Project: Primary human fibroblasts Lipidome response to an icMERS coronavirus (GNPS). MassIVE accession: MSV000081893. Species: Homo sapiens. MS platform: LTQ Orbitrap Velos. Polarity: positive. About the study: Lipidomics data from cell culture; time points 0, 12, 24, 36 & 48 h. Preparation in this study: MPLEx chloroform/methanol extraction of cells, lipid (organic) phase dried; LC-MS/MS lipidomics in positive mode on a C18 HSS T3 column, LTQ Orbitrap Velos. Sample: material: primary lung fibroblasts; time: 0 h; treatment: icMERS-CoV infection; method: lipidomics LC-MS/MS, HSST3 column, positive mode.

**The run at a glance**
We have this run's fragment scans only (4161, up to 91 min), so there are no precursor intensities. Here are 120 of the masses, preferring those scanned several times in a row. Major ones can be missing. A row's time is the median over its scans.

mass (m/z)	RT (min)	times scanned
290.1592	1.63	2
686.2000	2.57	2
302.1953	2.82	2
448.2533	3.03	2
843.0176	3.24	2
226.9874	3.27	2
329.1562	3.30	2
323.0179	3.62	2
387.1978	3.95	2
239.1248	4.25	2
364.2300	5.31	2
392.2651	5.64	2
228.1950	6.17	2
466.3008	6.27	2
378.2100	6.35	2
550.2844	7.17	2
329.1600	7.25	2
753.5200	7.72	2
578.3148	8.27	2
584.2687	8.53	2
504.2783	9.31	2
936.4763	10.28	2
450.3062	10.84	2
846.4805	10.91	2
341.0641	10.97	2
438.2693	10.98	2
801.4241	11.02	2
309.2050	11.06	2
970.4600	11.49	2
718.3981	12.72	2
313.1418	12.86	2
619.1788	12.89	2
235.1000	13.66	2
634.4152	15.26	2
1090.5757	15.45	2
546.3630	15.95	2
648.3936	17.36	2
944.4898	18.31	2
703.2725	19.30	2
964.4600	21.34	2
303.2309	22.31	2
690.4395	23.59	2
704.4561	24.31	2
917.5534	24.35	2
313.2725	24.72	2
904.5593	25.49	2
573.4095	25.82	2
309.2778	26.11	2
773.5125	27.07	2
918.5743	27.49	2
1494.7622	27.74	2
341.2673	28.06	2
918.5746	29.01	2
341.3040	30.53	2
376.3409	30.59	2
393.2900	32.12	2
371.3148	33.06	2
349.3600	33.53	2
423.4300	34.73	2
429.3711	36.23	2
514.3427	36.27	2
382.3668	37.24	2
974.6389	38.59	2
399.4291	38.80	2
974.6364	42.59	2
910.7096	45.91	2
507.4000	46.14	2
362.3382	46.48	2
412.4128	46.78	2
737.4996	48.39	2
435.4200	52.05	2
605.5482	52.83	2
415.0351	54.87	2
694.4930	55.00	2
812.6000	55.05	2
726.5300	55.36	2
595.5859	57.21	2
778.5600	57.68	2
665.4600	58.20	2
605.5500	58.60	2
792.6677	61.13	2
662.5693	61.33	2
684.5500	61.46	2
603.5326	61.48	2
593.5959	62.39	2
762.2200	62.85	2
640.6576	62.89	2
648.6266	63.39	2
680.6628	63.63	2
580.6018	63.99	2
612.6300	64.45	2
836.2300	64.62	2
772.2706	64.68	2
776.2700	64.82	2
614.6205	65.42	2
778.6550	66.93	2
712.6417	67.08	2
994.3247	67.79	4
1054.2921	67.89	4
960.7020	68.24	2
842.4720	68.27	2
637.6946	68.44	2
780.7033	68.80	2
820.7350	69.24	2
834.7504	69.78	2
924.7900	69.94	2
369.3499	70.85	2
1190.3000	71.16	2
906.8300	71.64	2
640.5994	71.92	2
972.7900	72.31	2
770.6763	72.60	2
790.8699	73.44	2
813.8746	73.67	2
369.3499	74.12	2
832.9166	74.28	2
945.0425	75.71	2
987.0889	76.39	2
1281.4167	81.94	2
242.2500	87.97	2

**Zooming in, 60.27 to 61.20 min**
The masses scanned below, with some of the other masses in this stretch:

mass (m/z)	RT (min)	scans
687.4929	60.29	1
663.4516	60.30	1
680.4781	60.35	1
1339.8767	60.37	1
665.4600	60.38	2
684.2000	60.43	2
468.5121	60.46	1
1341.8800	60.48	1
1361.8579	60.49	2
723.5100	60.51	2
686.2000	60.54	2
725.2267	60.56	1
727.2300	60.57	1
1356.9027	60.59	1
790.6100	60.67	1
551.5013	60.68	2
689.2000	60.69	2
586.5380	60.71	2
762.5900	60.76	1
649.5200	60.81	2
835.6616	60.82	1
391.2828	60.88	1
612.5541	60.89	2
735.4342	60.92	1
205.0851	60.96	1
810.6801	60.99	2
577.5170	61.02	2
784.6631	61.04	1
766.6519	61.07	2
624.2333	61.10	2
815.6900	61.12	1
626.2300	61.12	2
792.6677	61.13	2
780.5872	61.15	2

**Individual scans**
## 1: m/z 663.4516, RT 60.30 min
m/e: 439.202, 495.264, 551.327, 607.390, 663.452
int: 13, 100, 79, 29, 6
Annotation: [M+H]+ of C42H63O4P; probably Tris(2,4-di-tert-butylphenyl)phosphate, CC(C)(C)c1ccc(OP(=O)(Oc2ccc(C(C)(C)C)cc2C(C)(C)C)Oc2ccc(C(C)(C)C)cc2C(C)(C)C)c(C(C)(C)C)c1 or a near isomer. Likely class: Organic phosphoric acids and derivatives.
Fragment ions: 663.452 C42H64O4P+ precursor | 607.390 C38H56O4P+ (loss of C4H8) | 551.327 C34H48O4P+ | 495.264 C30H40O4P+ | 439.202 C26H32O4P+
Possible structures for C42H63O4P [M+H]+ (probability): Tris(2,4-di-tert-butylphenyl)phosphate, CC(C)(C)c1ccc(OP(=O)(Oc2ccc(C(C)(C)C)cc2C(C)(C)C)Oc2ccc(C(C)(C)C)cc2C(C)(C)C)c(C(C)(C)C)c1 (0.40) | tris(3,5-ditert-butylphenyl) phosphate, CC(C)(C)c1cc(OP(=O)(Oc2cc(C(C)(C)C)cc(C(C)(C)C)c2)Oc2cc(C(C)(C)C)cc(C(C)(C)C)c2)cc(C(C)(C)C)c1 (0.04) | something else (0.56)

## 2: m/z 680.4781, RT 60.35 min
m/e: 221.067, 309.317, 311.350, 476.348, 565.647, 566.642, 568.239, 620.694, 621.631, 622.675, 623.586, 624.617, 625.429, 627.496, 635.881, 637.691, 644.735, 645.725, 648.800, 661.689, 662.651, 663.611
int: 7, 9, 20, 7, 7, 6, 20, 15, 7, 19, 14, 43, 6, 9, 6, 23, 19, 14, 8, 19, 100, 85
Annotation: Ion formula probably C42H67NO4P+. Another ion of the same compound would help confirm this.

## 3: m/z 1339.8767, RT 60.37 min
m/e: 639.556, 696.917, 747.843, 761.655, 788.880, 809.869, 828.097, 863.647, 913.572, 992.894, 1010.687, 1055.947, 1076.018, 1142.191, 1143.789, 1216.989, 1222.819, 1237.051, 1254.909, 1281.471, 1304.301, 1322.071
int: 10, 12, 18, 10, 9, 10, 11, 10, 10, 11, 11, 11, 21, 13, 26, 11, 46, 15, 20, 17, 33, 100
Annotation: Ion formula probably C68H127N2O23+. Another ion of the same compound would help confirm this. Some main peaks are unassigned, so the spectrum may be mixed.

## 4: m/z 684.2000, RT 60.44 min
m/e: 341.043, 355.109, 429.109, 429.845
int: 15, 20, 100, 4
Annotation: Likely siloxane background ion. This scan alone may not settle the call.

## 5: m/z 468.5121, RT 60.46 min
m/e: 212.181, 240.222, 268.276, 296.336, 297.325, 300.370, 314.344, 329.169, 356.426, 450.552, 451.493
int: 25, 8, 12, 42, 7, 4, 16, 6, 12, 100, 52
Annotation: Ion formula probably C31H66NO+. Some main peaks are unassigned, so the spectrum may be mixed.

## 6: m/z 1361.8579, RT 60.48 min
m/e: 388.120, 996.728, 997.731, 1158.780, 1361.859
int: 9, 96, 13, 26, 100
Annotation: Ion C68H126N2NaO23+, likely [M+Na]+ of C68H126N2O23; structure open.
Fragment ions: 1361.859 C68H126N2NaO23+ precursor | 1158.780 C60H113NNaO18+ | 388.120 C14H23NNaO10+
Possible structures for C68H126N2O23 [M+Na]+ (probability): Gb4Cer d18:1/24:0, CCCCCCCCCCCCCC=CC(O)C(COC1OC(CO)C(OC2OC(CO)C(OC3OC(CO)C(O)C(OC4OC(CO)C(O)C(O)C4NC(C)=O)C3O)C(O)C2O)C(O)C1O)NC(=O)CCCCCCCCCCCCCCCCCCCCCCC (0.12) | something else (0.88)

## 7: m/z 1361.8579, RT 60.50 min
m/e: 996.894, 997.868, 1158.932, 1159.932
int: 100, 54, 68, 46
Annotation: [M+Na]+ of C68H126N2O23; a weak lead is CCCCCCCCCCCCCC=CC(O)C(COC1OC(CO)C(OC2OC(CO)C(OC3OC(CO)C(O)C(O)C3NC(C)=O)C(OC3OC(CO)C(O)C(O)C3O)C2O)C(O)C1O)NC(=O)CCCCCCCCCCCCCCCCCCCCCCC or something close to it. This scan alone may not settle the call.

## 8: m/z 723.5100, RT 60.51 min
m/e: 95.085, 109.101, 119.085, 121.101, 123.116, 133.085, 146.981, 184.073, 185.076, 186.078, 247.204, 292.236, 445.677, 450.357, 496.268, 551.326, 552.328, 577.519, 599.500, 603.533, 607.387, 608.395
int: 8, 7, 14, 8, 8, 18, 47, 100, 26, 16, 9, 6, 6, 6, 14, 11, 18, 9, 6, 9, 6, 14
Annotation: Low-mass fragments fit 123.116 C9H15+, 121.101 C9H13+, 119.085 C9H11+, 109.101 C8H13+, 95.085 C7H11+. No confident formula. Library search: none.

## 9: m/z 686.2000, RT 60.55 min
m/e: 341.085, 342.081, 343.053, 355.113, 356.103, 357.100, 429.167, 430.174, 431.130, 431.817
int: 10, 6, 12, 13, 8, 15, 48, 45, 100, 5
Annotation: Likely siloxane background ion. This scan alone may not settle the call.

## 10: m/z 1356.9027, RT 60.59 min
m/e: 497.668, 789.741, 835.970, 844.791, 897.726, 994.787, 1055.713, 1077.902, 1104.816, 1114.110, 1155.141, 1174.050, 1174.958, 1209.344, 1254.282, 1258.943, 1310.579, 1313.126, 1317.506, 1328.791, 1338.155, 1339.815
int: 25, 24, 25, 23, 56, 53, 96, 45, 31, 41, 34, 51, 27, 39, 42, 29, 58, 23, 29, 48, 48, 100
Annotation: Ion formula probably C68H130N3O23+. Another ion of the same compound would help confirm this.

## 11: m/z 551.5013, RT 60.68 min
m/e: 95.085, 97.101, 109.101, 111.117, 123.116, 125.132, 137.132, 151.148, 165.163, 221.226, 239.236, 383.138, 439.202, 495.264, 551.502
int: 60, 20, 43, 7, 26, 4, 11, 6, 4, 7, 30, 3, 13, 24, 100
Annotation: Ion formula C35H67O4+; adduct and structure open.
Fragment ions: 551.502 C35H67O4+ precursor | 239.236 C16H31O+ | 221.226 C16H29+ | 165.163 C12H21+ | 151.148 C11H19+ | 137.132 C10H17+ | 125.132 C9H17+ | 123.116 C9H15+ | 111.117 C8H15+ | 109.101 C8H13+ | 97.101 C7H13+ | 95.085 C7H11+

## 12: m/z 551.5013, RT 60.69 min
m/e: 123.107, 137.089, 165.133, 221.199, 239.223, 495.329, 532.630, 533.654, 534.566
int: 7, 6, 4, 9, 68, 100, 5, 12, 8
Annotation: Ion formula C35H67O4+; adduct and structure open. This scan alone may not settle the call.

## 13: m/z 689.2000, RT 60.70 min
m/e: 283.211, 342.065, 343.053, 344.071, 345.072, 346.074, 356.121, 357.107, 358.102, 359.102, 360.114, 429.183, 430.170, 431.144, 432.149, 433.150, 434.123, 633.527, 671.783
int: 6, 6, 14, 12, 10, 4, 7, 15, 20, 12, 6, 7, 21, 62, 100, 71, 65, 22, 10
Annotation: Formula candidates: C28H37N2O18+ 0.11. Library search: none.

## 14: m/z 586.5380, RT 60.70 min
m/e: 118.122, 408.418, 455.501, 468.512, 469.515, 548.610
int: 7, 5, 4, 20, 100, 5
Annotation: Ion formula probably C35H72NO5+. This scan alone may not settle the call.

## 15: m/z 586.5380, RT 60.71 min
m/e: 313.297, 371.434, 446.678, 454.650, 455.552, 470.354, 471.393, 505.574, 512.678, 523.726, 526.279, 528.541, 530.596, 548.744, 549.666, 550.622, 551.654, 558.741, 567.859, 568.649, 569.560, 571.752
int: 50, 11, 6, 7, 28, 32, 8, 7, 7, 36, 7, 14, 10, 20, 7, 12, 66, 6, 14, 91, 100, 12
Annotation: Ion formula probably C35H72NO5+. This scan alone may not settle the call.

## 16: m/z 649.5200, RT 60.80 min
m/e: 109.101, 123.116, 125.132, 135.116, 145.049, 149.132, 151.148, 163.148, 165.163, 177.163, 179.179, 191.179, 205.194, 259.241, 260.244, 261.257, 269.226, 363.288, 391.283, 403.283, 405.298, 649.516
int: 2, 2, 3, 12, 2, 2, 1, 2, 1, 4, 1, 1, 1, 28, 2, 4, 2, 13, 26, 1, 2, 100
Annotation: Low-mass fragments fit 165.163 C12H21+, 163.148 C12H19+, 151.148 C11H19+, 149.132 C11H17+, 135.116 C10H15+, 125.132 C9H17+, 123.116 C9H15+, 109.101 C8H13+. No confident formula. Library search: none.

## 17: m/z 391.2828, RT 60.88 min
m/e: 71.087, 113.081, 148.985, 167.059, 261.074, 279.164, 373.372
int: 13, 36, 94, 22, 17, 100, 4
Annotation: Ion formula probably C24H39O4+. This scan alone may not settle the call. Some main peaks are unassigned, so the spectrum may be mixed.

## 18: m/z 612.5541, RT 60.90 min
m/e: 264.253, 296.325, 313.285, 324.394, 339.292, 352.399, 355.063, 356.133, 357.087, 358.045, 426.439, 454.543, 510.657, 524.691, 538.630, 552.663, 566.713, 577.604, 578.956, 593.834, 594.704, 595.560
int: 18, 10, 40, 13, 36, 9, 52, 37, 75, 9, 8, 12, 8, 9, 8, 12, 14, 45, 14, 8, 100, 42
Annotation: Ion formula probably C37H74NO5+. Some main peaks are unassigned, so the spectrum may be mixed.

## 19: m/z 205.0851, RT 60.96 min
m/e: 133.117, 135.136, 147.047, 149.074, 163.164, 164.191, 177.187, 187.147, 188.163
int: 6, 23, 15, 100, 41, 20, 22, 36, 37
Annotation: Ion formula probably C12H13O3+. This scan alone may not settle the call. Some main peaks are unassigned, so the spectrum may be mixed.

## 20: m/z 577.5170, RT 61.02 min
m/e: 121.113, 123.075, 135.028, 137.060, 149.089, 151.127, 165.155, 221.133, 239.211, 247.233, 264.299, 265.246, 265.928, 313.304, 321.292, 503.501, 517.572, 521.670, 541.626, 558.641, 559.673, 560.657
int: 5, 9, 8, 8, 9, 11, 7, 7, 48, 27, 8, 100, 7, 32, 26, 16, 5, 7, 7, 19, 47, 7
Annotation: Ion formula C37H69O4+; adduct and structure open. This scan alone may not settle the call.

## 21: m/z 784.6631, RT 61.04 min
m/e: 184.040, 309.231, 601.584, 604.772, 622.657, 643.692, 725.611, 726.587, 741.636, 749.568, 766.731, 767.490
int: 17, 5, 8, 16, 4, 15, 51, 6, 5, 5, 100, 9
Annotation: Ion formula probably C46H90NO8+. This scan alone may not settle the call. Some main peaks are unassigned, so the spectrum may be mixed.

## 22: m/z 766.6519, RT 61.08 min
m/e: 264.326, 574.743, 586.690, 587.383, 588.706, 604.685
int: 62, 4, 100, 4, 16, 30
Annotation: Ion formula C46H88NO7+; adduct and structure open. This scan alone may not settle the call. Some main peaks are unassigned, so the spectrum may be mixed.

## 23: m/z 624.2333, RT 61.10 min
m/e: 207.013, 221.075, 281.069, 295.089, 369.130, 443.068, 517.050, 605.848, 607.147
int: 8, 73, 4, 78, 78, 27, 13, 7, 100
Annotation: Likely siloxane background ion. This scan alone may not settle the call.

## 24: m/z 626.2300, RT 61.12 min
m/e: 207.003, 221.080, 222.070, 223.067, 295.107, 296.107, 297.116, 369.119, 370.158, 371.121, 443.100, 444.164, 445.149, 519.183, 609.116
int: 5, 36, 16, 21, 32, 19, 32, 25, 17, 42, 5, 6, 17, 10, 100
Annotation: Likely siloxane background ion. This scan alone may not settle the call.

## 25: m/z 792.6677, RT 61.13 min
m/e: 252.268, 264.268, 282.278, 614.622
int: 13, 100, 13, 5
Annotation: Tentatively the lipid HexCer 42:2;O2 (C48H91NO8, [M+H-H2O]+).
Fragment ions: 614.622 C42H80NO+ | 282.278 C18H36NO+ | 264.268 C18H34N+ | 252.268 C17H34N+

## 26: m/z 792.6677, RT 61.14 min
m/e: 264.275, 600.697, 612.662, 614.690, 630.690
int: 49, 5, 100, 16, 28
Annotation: Ion formula probably C48H90NO7+. This scan alone may not settle the call.

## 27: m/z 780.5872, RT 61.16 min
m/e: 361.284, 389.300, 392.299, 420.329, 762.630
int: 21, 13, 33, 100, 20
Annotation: Ion formula C45H83NO7P+; adduct and structure open. This scan alone may not settle the call.

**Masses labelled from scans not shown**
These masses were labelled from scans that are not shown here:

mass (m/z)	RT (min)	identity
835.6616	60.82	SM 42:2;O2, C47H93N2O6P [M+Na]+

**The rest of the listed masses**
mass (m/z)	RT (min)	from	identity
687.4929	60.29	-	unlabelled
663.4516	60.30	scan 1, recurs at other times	likely Tris(2,4-di-tert-butylphenyl)phosphate or an isomer, C42H63O4P [M+H]+, usually a lab contaminant (perhaps background, or a peak's tail)
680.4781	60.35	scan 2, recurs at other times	tentatively C42H67NO4P+ (perhaps background, or a peak's tail)
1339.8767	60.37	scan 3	tentatively C68H127N2O23+ (the spectrum may be mixed)
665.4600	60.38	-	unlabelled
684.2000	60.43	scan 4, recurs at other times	probably a siloxane background ion (perhaps background, or a peak's tail)
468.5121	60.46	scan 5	tentatively C31H66NO+ (the spectrum may be mixed)
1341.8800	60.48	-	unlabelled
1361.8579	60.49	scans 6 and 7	tentatively CCCCCCCCCCCCCC=CC(O)C(COC1OC(CO)C(OC2OC(CO)C(OC3OC(CO)C(O)C(O)C3NC(C)=O)C(OC3OC(CO)C(O)C(O)C3O)C2O)C(O)C1O)NC(=O)CCCCCCCCCCCCCCCCCCCCCCC or an isomer, C68H126N2O23 [M+Na]+
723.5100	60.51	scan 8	unlabelled
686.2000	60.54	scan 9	probably a siloxane background ion
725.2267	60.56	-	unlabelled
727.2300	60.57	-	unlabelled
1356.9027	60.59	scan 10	tentatively C68H130N3O23+
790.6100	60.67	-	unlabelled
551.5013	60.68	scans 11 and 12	C35H67O4+
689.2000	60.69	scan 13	unlabelled
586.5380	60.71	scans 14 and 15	tentatively C35H72NO5+
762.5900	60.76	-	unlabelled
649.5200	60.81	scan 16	unlabelled
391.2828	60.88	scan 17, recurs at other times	tentatively C24H39O4+ (the spectrum may be mixed) (perhaps background, or a peak's tail)
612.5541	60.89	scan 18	tentatively C37H74NO5+ (the spectrum may be mixed)
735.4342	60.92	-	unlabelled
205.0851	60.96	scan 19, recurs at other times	tentatively C12H13O3+ (the spectrum may be mixed) (perhaps background, or a peak's tail)
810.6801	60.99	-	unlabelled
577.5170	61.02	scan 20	probably C37H69O4+
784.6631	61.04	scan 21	tentatively C46H90NO8+ (the spectrum may be mixed)
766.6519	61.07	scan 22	probably C46H88NO7+ (the spectrum may be mixed)
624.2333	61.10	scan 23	probably a siloxane background ion
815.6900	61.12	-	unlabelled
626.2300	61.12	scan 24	probably a siloxane background ion
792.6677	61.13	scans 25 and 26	tentatively HexCer 42:2;O2, C48H91NO8 [M+H-H2O]+
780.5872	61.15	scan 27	probably C45H83NO7P+